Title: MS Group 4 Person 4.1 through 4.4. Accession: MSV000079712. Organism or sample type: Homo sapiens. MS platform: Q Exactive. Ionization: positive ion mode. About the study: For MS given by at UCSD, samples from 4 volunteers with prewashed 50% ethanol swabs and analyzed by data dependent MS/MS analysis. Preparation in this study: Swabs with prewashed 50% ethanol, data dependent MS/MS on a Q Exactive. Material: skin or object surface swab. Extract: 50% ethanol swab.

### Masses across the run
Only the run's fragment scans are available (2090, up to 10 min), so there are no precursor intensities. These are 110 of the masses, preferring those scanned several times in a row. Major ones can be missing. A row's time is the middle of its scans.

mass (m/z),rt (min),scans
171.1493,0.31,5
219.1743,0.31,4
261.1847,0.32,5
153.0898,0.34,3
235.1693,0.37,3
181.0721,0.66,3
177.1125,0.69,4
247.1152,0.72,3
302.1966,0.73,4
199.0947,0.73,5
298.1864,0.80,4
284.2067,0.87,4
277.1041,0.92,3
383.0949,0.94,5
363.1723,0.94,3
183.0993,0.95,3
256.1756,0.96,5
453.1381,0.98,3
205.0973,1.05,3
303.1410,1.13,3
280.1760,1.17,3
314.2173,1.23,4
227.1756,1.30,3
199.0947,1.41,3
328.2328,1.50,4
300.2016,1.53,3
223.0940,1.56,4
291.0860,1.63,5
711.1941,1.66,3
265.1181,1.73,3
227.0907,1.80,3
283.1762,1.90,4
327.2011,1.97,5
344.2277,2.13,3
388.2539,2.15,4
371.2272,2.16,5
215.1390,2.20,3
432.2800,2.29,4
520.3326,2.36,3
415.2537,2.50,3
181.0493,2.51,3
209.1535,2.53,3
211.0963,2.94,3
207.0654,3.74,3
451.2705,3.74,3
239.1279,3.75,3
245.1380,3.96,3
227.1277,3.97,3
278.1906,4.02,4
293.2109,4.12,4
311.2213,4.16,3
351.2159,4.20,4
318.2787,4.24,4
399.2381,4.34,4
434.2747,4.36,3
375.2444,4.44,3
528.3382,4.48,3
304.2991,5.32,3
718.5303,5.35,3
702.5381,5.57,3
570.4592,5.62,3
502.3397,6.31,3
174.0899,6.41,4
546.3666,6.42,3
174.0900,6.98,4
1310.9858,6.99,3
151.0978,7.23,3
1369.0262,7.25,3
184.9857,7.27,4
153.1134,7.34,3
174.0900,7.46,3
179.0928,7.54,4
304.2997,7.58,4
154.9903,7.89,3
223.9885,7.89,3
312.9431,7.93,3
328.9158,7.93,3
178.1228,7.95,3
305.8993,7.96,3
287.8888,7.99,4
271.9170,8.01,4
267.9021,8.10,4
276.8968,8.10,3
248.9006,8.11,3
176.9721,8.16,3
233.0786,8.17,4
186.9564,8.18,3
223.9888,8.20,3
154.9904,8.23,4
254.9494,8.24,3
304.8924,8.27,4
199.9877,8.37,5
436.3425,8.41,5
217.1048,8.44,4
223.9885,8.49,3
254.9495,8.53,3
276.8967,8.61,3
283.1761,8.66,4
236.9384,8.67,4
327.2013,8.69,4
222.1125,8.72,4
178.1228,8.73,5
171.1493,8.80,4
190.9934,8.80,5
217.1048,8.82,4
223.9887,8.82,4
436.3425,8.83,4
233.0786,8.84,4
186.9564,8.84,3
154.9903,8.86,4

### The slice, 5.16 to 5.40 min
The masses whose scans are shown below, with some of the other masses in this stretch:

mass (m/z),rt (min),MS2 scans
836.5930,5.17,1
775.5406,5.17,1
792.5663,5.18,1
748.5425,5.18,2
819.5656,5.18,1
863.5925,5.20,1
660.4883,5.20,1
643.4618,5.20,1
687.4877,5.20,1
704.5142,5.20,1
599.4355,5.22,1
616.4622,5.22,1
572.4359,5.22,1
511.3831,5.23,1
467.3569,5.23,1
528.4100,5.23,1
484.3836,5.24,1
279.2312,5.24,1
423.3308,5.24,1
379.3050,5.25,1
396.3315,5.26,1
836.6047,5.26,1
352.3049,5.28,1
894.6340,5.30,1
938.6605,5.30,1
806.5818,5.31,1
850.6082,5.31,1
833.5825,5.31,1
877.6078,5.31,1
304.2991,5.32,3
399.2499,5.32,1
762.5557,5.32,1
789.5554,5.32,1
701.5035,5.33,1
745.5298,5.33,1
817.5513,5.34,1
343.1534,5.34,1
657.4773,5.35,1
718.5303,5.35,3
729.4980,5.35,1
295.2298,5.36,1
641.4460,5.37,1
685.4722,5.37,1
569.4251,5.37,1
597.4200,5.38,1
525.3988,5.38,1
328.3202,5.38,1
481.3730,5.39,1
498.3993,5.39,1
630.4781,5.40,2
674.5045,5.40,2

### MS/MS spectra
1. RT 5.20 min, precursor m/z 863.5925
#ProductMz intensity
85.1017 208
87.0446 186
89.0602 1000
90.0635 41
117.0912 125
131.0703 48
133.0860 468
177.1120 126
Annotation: Ion formula probably C42H87O17+. This ion alone may not settle the call. Confidence 0.90.

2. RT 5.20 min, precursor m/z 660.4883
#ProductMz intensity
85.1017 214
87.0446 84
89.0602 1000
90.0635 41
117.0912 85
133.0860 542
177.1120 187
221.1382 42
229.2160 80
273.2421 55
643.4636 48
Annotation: Tentatively CCCCCCCCCCOCCOCCOCCOCCOCCOCCOCCOCCOCCOCCOCCO or a related isomer (C32H66O12, [M+NH4]+). Confidence 0.58.

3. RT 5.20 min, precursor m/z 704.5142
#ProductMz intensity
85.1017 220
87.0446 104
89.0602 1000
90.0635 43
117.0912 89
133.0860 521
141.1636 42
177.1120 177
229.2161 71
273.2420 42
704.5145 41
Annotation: Assigned ions: 89.0602 C4H9O2+, 87.0446 C4H7O2+, 85.1017 C6H13+. Tentatively CCCCCCCCCCOCCOCCOCCOCCOCCOCCOCCOCCOCCOCCOCCOCCO or a related isomer (C34H70O13, [M+NH4]+). Confidence 0.54. Class: Organooxygen compounds.

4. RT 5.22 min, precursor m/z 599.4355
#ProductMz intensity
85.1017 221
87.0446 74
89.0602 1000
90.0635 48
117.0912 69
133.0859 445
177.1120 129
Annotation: Fragments: 117.0912 C6H13O2+, 89.0602 C4H9O2+, 87.0446 C4H7O2+, 85.1017 C6H13+. Tentatively CCCCCCCCCCOCCOCCOCCOCCOCCOCCOCCOCCOCCOCCO or a related isomer (C30H62O11, [M+H]+). Confidence 0.59.

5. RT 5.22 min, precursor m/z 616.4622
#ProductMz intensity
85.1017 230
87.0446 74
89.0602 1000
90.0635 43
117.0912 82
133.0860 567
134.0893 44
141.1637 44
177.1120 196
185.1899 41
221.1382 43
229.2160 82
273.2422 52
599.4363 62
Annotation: Appears at about the same time as scan 4, and the two masses fit one molecule, C30H62O11, as [M+H]+ there and [M+NH4]+ here. Tentatively CCCCCCCCCCOCCOCCOCCOCCOCCOCCOCCOCCOCCOCCO or a related isomer (C30H62O11, [M+NH4]+). Confidence 0.52.
Structure candidates for C30H62O11 [M+NH4]+, most likely first: CCCCCCCCCCOCCOCCOCCOCCOCCOCCOCCOCCOCCOCCO, p=0.42 | other, p=0.58

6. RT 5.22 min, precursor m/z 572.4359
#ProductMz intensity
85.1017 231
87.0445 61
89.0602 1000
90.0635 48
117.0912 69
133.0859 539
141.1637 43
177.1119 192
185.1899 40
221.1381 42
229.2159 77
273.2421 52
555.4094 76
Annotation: Fragment formulas: 555.4094 C28H59O10+, 229.2159 C14H29O2+, 117.0912 C6H13O2+, 89.0602 C4H9O2+, 87.0445 C4H7O2+, 85.1017 C6H13+. Tentatively CCCCCCCCCCOCCOCCOCCOCCOCCOCCOCCOCCOCCO or a related isomer (C28H58O10, [M+NH4]+). Confidence 0.52. Class: Organooxygen compounds.

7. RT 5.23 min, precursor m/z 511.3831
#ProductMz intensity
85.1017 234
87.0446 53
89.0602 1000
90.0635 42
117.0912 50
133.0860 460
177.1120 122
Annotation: Fragment formulas: 117.0912 C6H13O2+, 89.0602 C4H9O2+, 87.0446 C4H7O2+, 85.1017 C6H13+. Tentatively CCCCCCCCCCOCCOCCOCCOCCOCCOCCOCCOCCO or a related isomer (C26H54O9, [M+H]+). Confidence 0.61. Class: Organooxygen compounds.

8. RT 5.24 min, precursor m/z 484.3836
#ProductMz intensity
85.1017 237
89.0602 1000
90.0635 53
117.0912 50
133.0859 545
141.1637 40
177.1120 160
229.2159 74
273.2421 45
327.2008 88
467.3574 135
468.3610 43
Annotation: Mass differences fit NH3 to 467.3574. Assigned product ions: 89.0602 C4H9O2+, 85.1017 C6H13+. Tentatively CCCCCCCCCCOCCOCCOCCOCCOCCOCCOCCO or a related isomer (C24H50O8, [M+NH4]+). Confidence 0.66. Class: Organooxygen compounds.

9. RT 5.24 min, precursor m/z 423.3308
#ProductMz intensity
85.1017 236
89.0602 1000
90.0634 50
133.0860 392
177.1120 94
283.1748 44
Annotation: Fragments: 283.1748 C12H27O7+, 89.0602 C4H9O2+, 85.1017 C6H13+. Tentatively CCCCCCCCCCOCCOCCOCCOCCOCCOCCO or a related isomer (C22H46O7, [M+H]+). Confidence 0.63.

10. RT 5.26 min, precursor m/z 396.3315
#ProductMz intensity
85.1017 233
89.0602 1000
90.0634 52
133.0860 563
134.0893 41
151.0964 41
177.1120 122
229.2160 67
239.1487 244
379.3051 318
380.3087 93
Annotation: Mass differences fit NH3 to 379.3051. Fragments: 379.3051 C20H43O6+, 89.0602 C4H9O2+. Tentatively 2-[2-[2-[2-(2-decoxyethoxy)ethoxy]ethoxy]ethoxy]ethanol, CCCCCCCCCCOCCOCCOCCOCCOCCO or a related isomer (C20H42O6, [M+NH4]+). Confidence 0.51. Class: Organooxygen compounds.

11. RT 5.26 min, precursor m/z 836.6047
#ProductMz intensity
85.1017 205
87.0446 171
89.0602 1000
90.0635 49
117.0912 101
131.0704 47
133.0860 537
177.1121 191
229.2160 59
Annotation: Low-mass fragments fit 117.0912 C6H13O2+, 89.0602 C4H9O2+, 87.0446 C4H7O2+, 85.1017 C6H13+. Often a marker: 89.0602 (polyethylene glycol unit); isomers are possible. No confident formula. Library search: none.

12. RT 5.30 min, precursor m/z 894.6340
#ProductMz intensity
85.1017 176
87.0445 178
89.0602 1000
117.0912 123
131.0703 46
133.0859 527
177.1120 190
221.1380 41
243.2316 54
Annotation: Peaks explained: 117.0912 C6H13O2+, 89.0602 C4H9O2+, 87.0445 C4H7O2+, 85.1017 C6H13+. [M+NH4]+ of C43H88O17; probably CCCCCCCCCCCOCCOCCOCCOCCOCCOCCOCCOCCOCCOCCOCCOCCOCCOCCOCCOCCO or a near isomer. Confidence 0.70. Class: Organooxygen compounds.

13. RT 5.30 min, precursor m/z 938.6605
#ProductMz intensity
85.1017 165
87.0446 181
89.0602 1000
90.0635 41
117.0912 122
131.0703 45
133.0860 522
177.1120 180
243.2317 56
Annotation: Assigned product ions: 89.0602 C4H9O2+, 87.0446 C4H7O2+, 85.1017 C6H13+. Tentatively CCCCCCCCCCCOCCOCCOCCOCCOCCOCCOCCOCCOCCOCCOCCOCCOCCOCCOCCOCCOCCO or a related isomer (C45H92O18, [M+NH4]+). Confidence 0.52. Class: Organooxygen compounds.

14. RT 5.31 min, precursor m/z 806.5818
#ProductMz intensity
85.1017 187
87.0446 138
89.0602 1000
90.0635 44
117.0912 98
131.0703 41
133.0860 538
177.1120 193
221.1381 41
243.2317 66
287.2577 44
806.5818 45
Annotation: Assigned ions: 89.0602 C4H9O2+, 85.1017 C6H13+. C39H84NO15+; most likely C39H80O15 as [M+NH4]+. No structure assigned. Confidence 0.71. Class: Organooxygen compounds.

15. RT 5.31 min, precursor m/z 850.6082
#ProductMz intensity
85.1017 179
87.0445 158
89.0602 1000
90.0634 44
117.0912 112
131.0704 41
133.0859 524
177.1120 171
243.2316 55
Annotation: Peaks explained: 89.0602 C4H9O2+, 87.0445 C4H7O2+, 85.1017 C6H13+. Tentatively CCCCCCCCCCCOCCOCCOCCOCCOCCOCCOCCOCCOCCOCCOCCOCCOCCOCCOCCO or a related isomer (C41H84O16, [M+NH4]+). Confidence 0.52. Class: Organooxygen compounds.
Structure candidates for C41H84O16 [M+NH4]+, most likely first: CCCCCCCCCCCOCCOCCOCCOCCOCCOCCOCCOCCOCCOCCOCCOCCOCCOCCOCCO, p=0.40 | other, p=0.60

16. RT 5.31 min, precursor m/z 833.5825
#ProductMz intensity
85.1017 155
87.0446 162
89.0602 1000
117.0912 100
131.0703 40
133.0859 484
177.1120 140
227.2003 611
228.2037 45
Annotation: Appears at about the same time as scan 15, and together they fit one molecule, C41H84O16, as [M+NH4]+ there and [M+H]+ here. Peaks explained: 227.2003 C14H27O2+, 89.0602 C4H9O2+, 87.0446 C4H7O2+. Tentatively CCCCCCCCCCCOCCOCCOCCOCCOCCOCCOCCOCCOCCOCCOCCOCCOCCOCCOCCO or a related isomer (C41H84O16, [M+H]+). Confidence 0.51. Class: Organooxygen compounds.
Structure candidates for C41H84O16 [M+H]+, most likely first: CCCCCCCCCCCOCCOCCOCCOCCOCCOCCOCCOCCOCCOCCOCCOCCOCCOCCOCCO, p=0.34 | other, p=0.66

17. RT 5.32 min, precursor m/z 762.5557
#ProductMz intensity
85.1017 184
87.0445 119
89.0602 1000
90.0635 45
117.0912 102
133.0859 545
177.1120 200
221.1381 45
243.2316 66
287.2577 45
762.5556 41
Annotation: Peaks explained: 89.0602 C4H9O2+, 87.0445 C4H7O2+, 85.1017 C6H13+. Ion formula probably C37H80NO14+. Confidence 0.60. Class: Organooxygen compounds.
Structure candidates for C37H76O14 [M+NH4]+, most likely first: CCCCCCCCCCOCC(C)OCCOCCOCCOCCOCCOCCOCCOCCOCCOCCOCCOCCO (in silico), p=0.12 | CCCCCCCCCCCOCCOCCOCCOCCOCCOCCOCCOCCOCCOCCOCCOCCOCCO, p=0.03 | other, p=0.85

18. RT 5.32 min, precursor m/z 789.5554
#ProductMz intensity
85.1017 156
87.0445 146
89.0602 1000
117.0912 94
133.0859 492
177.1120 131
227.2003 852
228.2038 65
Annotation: Comes out with scan 14, and the two masses fit one molecule, C39H80O15, as [M+NH4]+ there and [M+H]+ here. So this ion is probably C39H81O15+.
Structure candidates for C39H80O15 [M+H]+, most likely first: CCCCCCCCCCCOCCOCCOCCOCCOCCOCCOCCOCCOCCOCCOCCOCCOCCOCCO, p=0.41 | other, p=0.59

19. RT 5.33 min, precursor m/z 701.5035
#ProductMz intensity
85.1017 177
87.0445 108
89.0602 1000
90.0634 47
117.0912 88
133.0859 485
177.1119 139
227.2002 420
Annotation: Fragments: 227.2002 C14H27O2+, 89.0602 C4H9O2+, 87.0445 C4H7O2+, 85.1017 C6H13+. Ion formula probably C35H73O13+. Confidence 0.79. Class: Organooxygen compounds.

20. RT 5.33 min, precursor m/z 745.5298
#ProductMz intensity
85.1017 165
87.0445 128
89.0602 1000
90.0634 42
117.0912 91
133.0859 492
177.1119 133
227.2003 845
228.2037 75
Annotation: Peaks explained: 227.2003 C14H27O2+, 89.0602 C4H9O2+. Ion formula probably C37H77O14+. Confidence 0.83.

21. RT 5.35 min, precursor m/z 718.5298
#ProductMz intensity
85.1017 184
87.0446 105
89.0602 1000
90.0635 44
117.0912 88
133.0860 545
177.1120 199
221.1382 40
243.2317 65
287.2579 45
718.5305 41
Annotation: Assigned product ions: 89.0602 C4H9O2+, 87.0446 C4H7O2+, 85.1017 C6H13+. Tentatively CCCCCCCCCCCOCCOCCOCCOCCOCCOCCOCCOCCOCCOCCOCCOCCO or a related isomer (C35H72O13, [M+NH4]+). Confidence 0.52. Class: Organooxygen compounds.
Structure candidates for C35H72O13 [M+NH4]+, most likely first: CCCCCCCCCCCOCCOCCOCCOCCOCCOCCOCCOCCOCCOCCOCCOCCO, p=0.48 | other, p=0.52

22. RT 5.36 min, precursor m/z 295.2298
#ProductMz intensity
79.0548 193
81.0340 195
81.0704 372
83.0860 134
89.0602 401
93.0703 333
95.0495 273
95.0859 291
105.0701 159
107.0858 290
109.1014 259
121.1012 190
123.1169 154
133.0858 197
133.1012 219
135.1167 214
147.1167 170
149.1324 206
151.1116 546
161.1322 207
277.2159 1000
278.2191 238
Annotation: Low-mass fragments fit 95.0859 C7H11+, 95.0495 C6H7O+, 93.0703 C7H9+, 89.0602 C4H9O2+, 81.0704 C6H9+. Often a marker: 89.0602 (polyethylene glycol unit); isomers are possible. No confident formula. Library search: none.

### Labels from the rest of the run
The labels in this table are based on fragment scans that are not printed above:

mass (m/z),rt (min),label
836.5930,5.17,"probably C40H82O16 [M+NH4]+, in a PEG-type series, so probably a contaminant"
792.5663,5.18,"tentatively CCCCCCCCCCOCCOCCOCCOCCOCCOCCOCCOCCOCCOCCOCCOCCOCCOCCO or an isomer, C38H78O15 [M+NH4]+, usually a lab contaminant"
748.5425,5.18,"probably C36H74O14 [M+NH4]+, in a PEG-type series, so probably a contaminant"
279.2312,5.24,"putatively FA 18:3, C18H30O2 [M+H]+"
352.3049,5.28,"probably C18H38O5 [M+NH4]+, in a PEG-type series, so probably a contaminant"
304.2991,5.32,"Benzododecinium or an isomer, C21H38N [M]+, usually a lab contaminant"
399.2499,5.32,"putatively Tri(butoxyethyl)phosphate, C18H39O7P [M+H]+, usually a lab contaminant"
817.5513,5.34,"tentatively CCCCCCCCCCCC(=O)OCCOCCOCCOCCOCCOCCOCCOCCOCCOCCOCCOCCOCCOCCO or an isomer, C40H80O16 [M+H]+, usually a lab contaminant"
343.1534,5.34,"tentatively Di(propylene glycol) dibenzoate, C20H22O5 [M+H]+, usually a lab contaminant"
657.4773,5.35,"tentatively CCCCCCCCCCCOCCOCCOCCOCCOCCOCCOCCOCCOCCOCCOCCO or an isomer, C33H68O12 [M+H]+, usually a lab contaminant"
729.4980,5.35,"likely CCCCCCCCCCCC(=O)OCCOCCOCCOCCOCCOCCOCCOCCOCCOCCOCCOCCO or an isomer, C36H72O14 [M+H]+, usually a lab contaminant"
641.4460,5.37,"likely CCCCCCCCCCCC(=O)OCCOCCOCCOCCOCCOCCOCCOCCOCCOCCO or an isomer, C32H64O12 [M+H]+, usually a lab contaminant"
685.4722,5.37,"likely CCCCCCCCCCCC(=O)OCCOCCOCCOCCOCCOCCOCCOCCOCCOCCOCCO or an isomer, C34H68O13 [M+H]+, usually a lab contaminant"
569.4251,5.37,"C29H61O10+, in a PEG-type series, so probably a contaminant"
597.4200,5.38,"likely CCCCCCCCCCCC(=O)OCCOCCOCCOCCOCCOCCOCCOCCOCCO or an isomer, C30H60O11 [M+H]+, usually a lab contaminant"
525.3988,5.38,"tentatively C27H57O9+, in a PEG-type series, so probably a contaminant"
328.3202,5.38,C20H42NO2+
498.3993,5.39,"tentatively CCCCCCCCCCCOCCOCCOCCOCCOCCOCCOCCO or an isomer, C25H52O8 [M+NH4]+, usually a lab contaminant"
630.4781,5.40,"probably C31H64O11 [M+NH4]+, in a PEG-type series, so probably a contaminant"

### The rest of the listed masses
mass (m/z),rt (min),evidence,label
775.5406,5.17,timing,"probably [M+H]+ of the molecule that gives 792.5663 (C38H78O15), usually a lab contaminant"
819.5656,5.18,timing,"probably [M+H]+ of the molecule that gives 836.5930 (C40H82O16), in a PEG-type series, so probably a contaminant"
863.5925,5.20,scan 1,"tentatively C42H87O17+, in a PEG-type series, so probably a contaminant"
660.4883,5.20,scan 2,"tentatively CCCCCCCCCCOCCOCCOCCOCCOCCOCCOCCOCCOCCOCCOCCO or an isomer, C32H66O12 [M+NH4]+, usually a lab contaminant"
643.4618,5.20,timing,"probably [M+H]+ of the molecule that gives 660.4883 (tentatively CCCCCCCCCCOCCOCCOCCOCCOCCOCCOCCOCCOCCOCCOCCO or an isomer), usually a lab contaminant"
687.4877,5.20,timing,"probably [M+H]+ of the molecule that gives 704.5142 (C34H70O13), usually a lab contaminant"
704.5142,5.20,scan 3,"tentatively CCCCCCCCCCOCCOCCOCCOCCOCCOCCOCCOCCOCCOCCOCCOCCO or an isomer, C34H70O13 [M+NH4]+, usually a lab contaminant"
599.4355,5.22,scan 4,"tentatively CCCCCCCCCCOCCOCCOCCOCCOCCOCCOCCOCCOCCOCCO or an isomer, C30H62O11 [M+H]+, usually a lab contaminant"
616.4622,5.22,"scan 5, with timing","probably [M+NH4]+ of the molecule that gives 599.4355 (tentatively CCCCCCCCCCOCCOCCOCCOCCOCCOCCOCCOCCOCCOCCO or an isomer), usually a lab contaminant"
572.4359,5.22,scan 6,"tentatively CCCCCCCCCCOCCOCCOCCOCCOCCOCCOCCOCCOCCO or an isomer, C28H58O10 [M+NH4]+, usually a lab contaminant"
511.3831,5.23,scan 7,"tentatively CCCCCCCCCCOCCOCCOCCOCCOCCOCCOCCOCCO or an isomer, C26H54O9 [M+H]+, usually a lab contaminant"
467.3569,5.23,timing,"probably [M+H]+ of the molecule that gives 484.3836 (tentatively CCCCCCCCCCOCCOCCOCCOCCOCCOCCOCCO or an isomer), usually a lab contaminant"
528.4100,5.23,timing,"probably [M+NH4]+ of the molecule that gives 511.3831 (tentatively CCCCCCCCCCOCCOCCOCCOCCOCCOCCOCCOCCO or an isomer), usually a lab contaminant"
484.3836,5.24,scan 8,"tentatively CCCCCCCCCCOCCOCCOCCOCCOCCOCCOCCO or an isomer, C24H50O8 [M+NH4]+, usually a lab contaminant"
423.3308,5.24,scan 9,"tentatively CCCCCCCCCCOCCOCCOCCOCCOCCOCCO or an isomer, C22H46O7 [M+H]+, usually a lab contaminant"
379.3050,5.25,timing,"probably [M+H]+ of the molecule that gives 396.3315 (C20H42O6), usually a lab contaminant"
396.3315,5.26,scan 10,"tentatively 2-[2-[2-[2-(2-decoxyethoxy)ethoxy]ethoxy]ethoxy]ethanol or an isomer, C20H42O6 [M+NH4]+, usually a lab contaminant"
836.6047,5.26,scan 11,unlabelled
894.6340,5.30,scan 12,"likely CCCCCCCCCCCOCCOCCOCCOCCOCCOCCOCCOCCOCCOCCOCCOCCOCCOCCOCCOCCO or an isomer, C43H88O17 [M+NH4]+, usually a lab contaminant"
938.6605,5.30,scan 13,"tentatively CCCCCCCCCCCOCCOCCOCCOCCOCCOCCOCCOCCOCCOCCOCCOCCOCCOCCOCCOCCOCCO or an isomer, C45H92O18 [M+NH4]+, usually a lab contaminant"
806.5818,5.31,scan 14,"probably C39H80O15 [M+NH4]+, in a PEG-type series, so probably a contaminant"
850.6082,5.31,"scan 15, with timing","probably [M+NH4]+ of the molecule that gives 833.5825 (C41H84O16), usually a lab contaminant"
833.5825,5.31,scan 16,"tentatively CCCCCCCCCCCOCCOCCOCCOCCOCCOCCOCCOCCOCCOCCOCCOCCOCCOCCOCCO or an isomer, C41H84O16 [M+H]+, usually a lab contaminant"
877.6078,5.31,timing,"probably [M+H]+ of the molecule that gives 894.6340 (C43H88O17), usually a lab contaminant"
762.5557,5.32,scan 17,"tentatively C37H80NO14+, in a PEG-type series, so probably a contaminant"
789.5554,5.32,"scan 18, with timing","probably [M+H]+ of the molecule that gives 806.5818 (C39H80O15), in a PEG-type series, so probably a contaminant"
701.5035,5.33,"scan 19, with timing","probably [M+H]+ of the molecule that gives 718.5303 (C35H72O13), usually a lab contaminant"
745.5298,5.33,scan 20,"tentatively C37H77O14+, in a PEG-type series, so probably a contaminant"
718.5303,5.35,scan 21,"tentatively CCCCCCCCCCCOCCOCCOCCOCCOCCOCCOCCOCCOCCOCCOCCOCCO or an isomer, C35H72O13 [M+NH4]+, usually a lab contaminant"
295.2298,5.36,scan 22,unlabelled
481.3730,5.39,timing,"probably [M+H]+ of the molecule that gives 498.3993 (tentatively CCCCCCCCCCCOCCOCCOCCOCCOCCOCCOCCO or an isomer), usually a lab contaminant"
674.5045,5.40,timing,"probably [M+NH4]+ of the molecule that gives 657.4773 (C33H68O12), usually a lab contaminant"

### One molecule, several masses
- At 5.17 min, 2 masses probably come from one molecule, C40H82O16, in a PEG-type series, so probably a contaminant: 836.5930 [M+NH4]+ and 819.5656 [M+H]+.
- At 5.18 min, 2 masses probably come from one molecule, tentatively CCCCCCCCCCOCCOCCOCCOCCOCCOCCOCCOCCOCCOCCOCCOCCOCCOCCO or an isomer (C38H78O15), usually a lab contaminant: 792.5663 [M+NH4]+ and 775.5406 [M+H]+.
- At 5.20 min, 2 masses probably come from one molecule, tentatively CCCCCCCCCCOCCOCCOCCOCCOCCOCCOCCOCCOCCOCCOCCO or an isomer (C32H66O12), usually a lab contaminant: 660.4883 [M+NH4]+ and 643.4618 [M+H]+.
- At 5.20 min, 2 masses probably come from one molecule, tentatively CCCCCCCCCCOCCOCCOCCOCCOCCOCCOCCOCCOCCOCCOCCOCCO or an isomer (C34H70O13), usually a lab contaminant: 704.5142 [M+NH4]+ and 687.4877 [M+H]+.
- At 5.22 min, 2 masses probably come from one molecule, tentatively CCCCCCCCCCOCCOCCOCCOCCOCCOCCOCCOCCOCCOCCO or an isomer (C30H62O11), usually a lab contaminant: 599.4355 [M+H]+ and 616.4622 [M+NH4]+.
- At 5.23 min, 2 masses probably come from one molecule, tentatively CCCCCCCCCCOCCOCCOCCOCCOCCOCCOCCOCCO or an isomer (C26H54O9), usually a lab contaminant: 511.3831 [M+H]+ and 528.4100 [M+NH4]+.
- At 5.24 min, 2 masses probably come from one molecule, tentatively CCCCCCCCCCOCCOCCOCCOCCOCCOCCOCCO or an isomer (C24H50O8), usually a lab contaminant: 484.3836 [M+NH4]+ and 467.3569 [M+H]+.
- At 5.26 min, 2 masses probably come from one molecule, tentatively 2-[2-[2-[2-(2-decoxyethoxy)ethoxy]ethoxy]ethoxy]ethanol or an isomer (C20H42O6), usually a lab contaminant: 396.3315 [M+NH4]+ and 379.3050 [M+H]+.
- At 5.30 min, 2 masses probably come from one molecule, likely CCCCCCCCCCCOCCOCCOCCOCCOCCOCCOCCOCCOCCOCCOCCOCCOCCOCCOCCOCCO or an isomer (C43H88O17), usually a lab contaminant: 894.6340 [M+NH4]+ and 877.6078 [M+H]+.
- At 5.31 min, 2 masses probably come from one molecule, C39H80O15, in a PEG-type series, so probably a contaminant: 806.5818 [M+NH4]+ and 789.5554 [M+H]+.
- At 5.31 min, 2 masses probably come from one molecule, tentatively CCCCCCCCCCCOCCOCCOCCOCCOCCOCCOCCOCCOCCOCCOCCOCCOCCOCCOCCO or an isomer (C41H84O16), usually a lab contaminant: 833.5825 [M+H]+ and 850.6082 [M+NH4]+.
- At 5.35 min, 2 masses probably come from one molecule, tentatively CCCCCCCCCCCOCCOCCOCCOCCOCCOCCOCCOCCOCCOCCOCCO or an isomer (C33H68O12), usually a lab contaminant: 657.4773 [M+H]+ and 674.5045 [M+NH4]+.
- At 5.35 min, 2 masses probably come from one molecule, tentatively CCCCCCCCCCCOCCOCCOCCOCCOCCOCCOCCOCCOCCOCCOCCOCCO or an isomer (C35H72O13), usually a lab contaminant: 718.5303 [M+NH4]+ and 701.5035 [M+H]+.
- At 5.39 min, 2 masses probably come from one molecule, tentatively CCCCCCCCCCCOCCOCCOCCOCCOCCOCCOCCO or an isomer (C25H52O8), usually a lab contaminant: 498.3993 [M+NH4]+ and 481.3730 [M+H]+.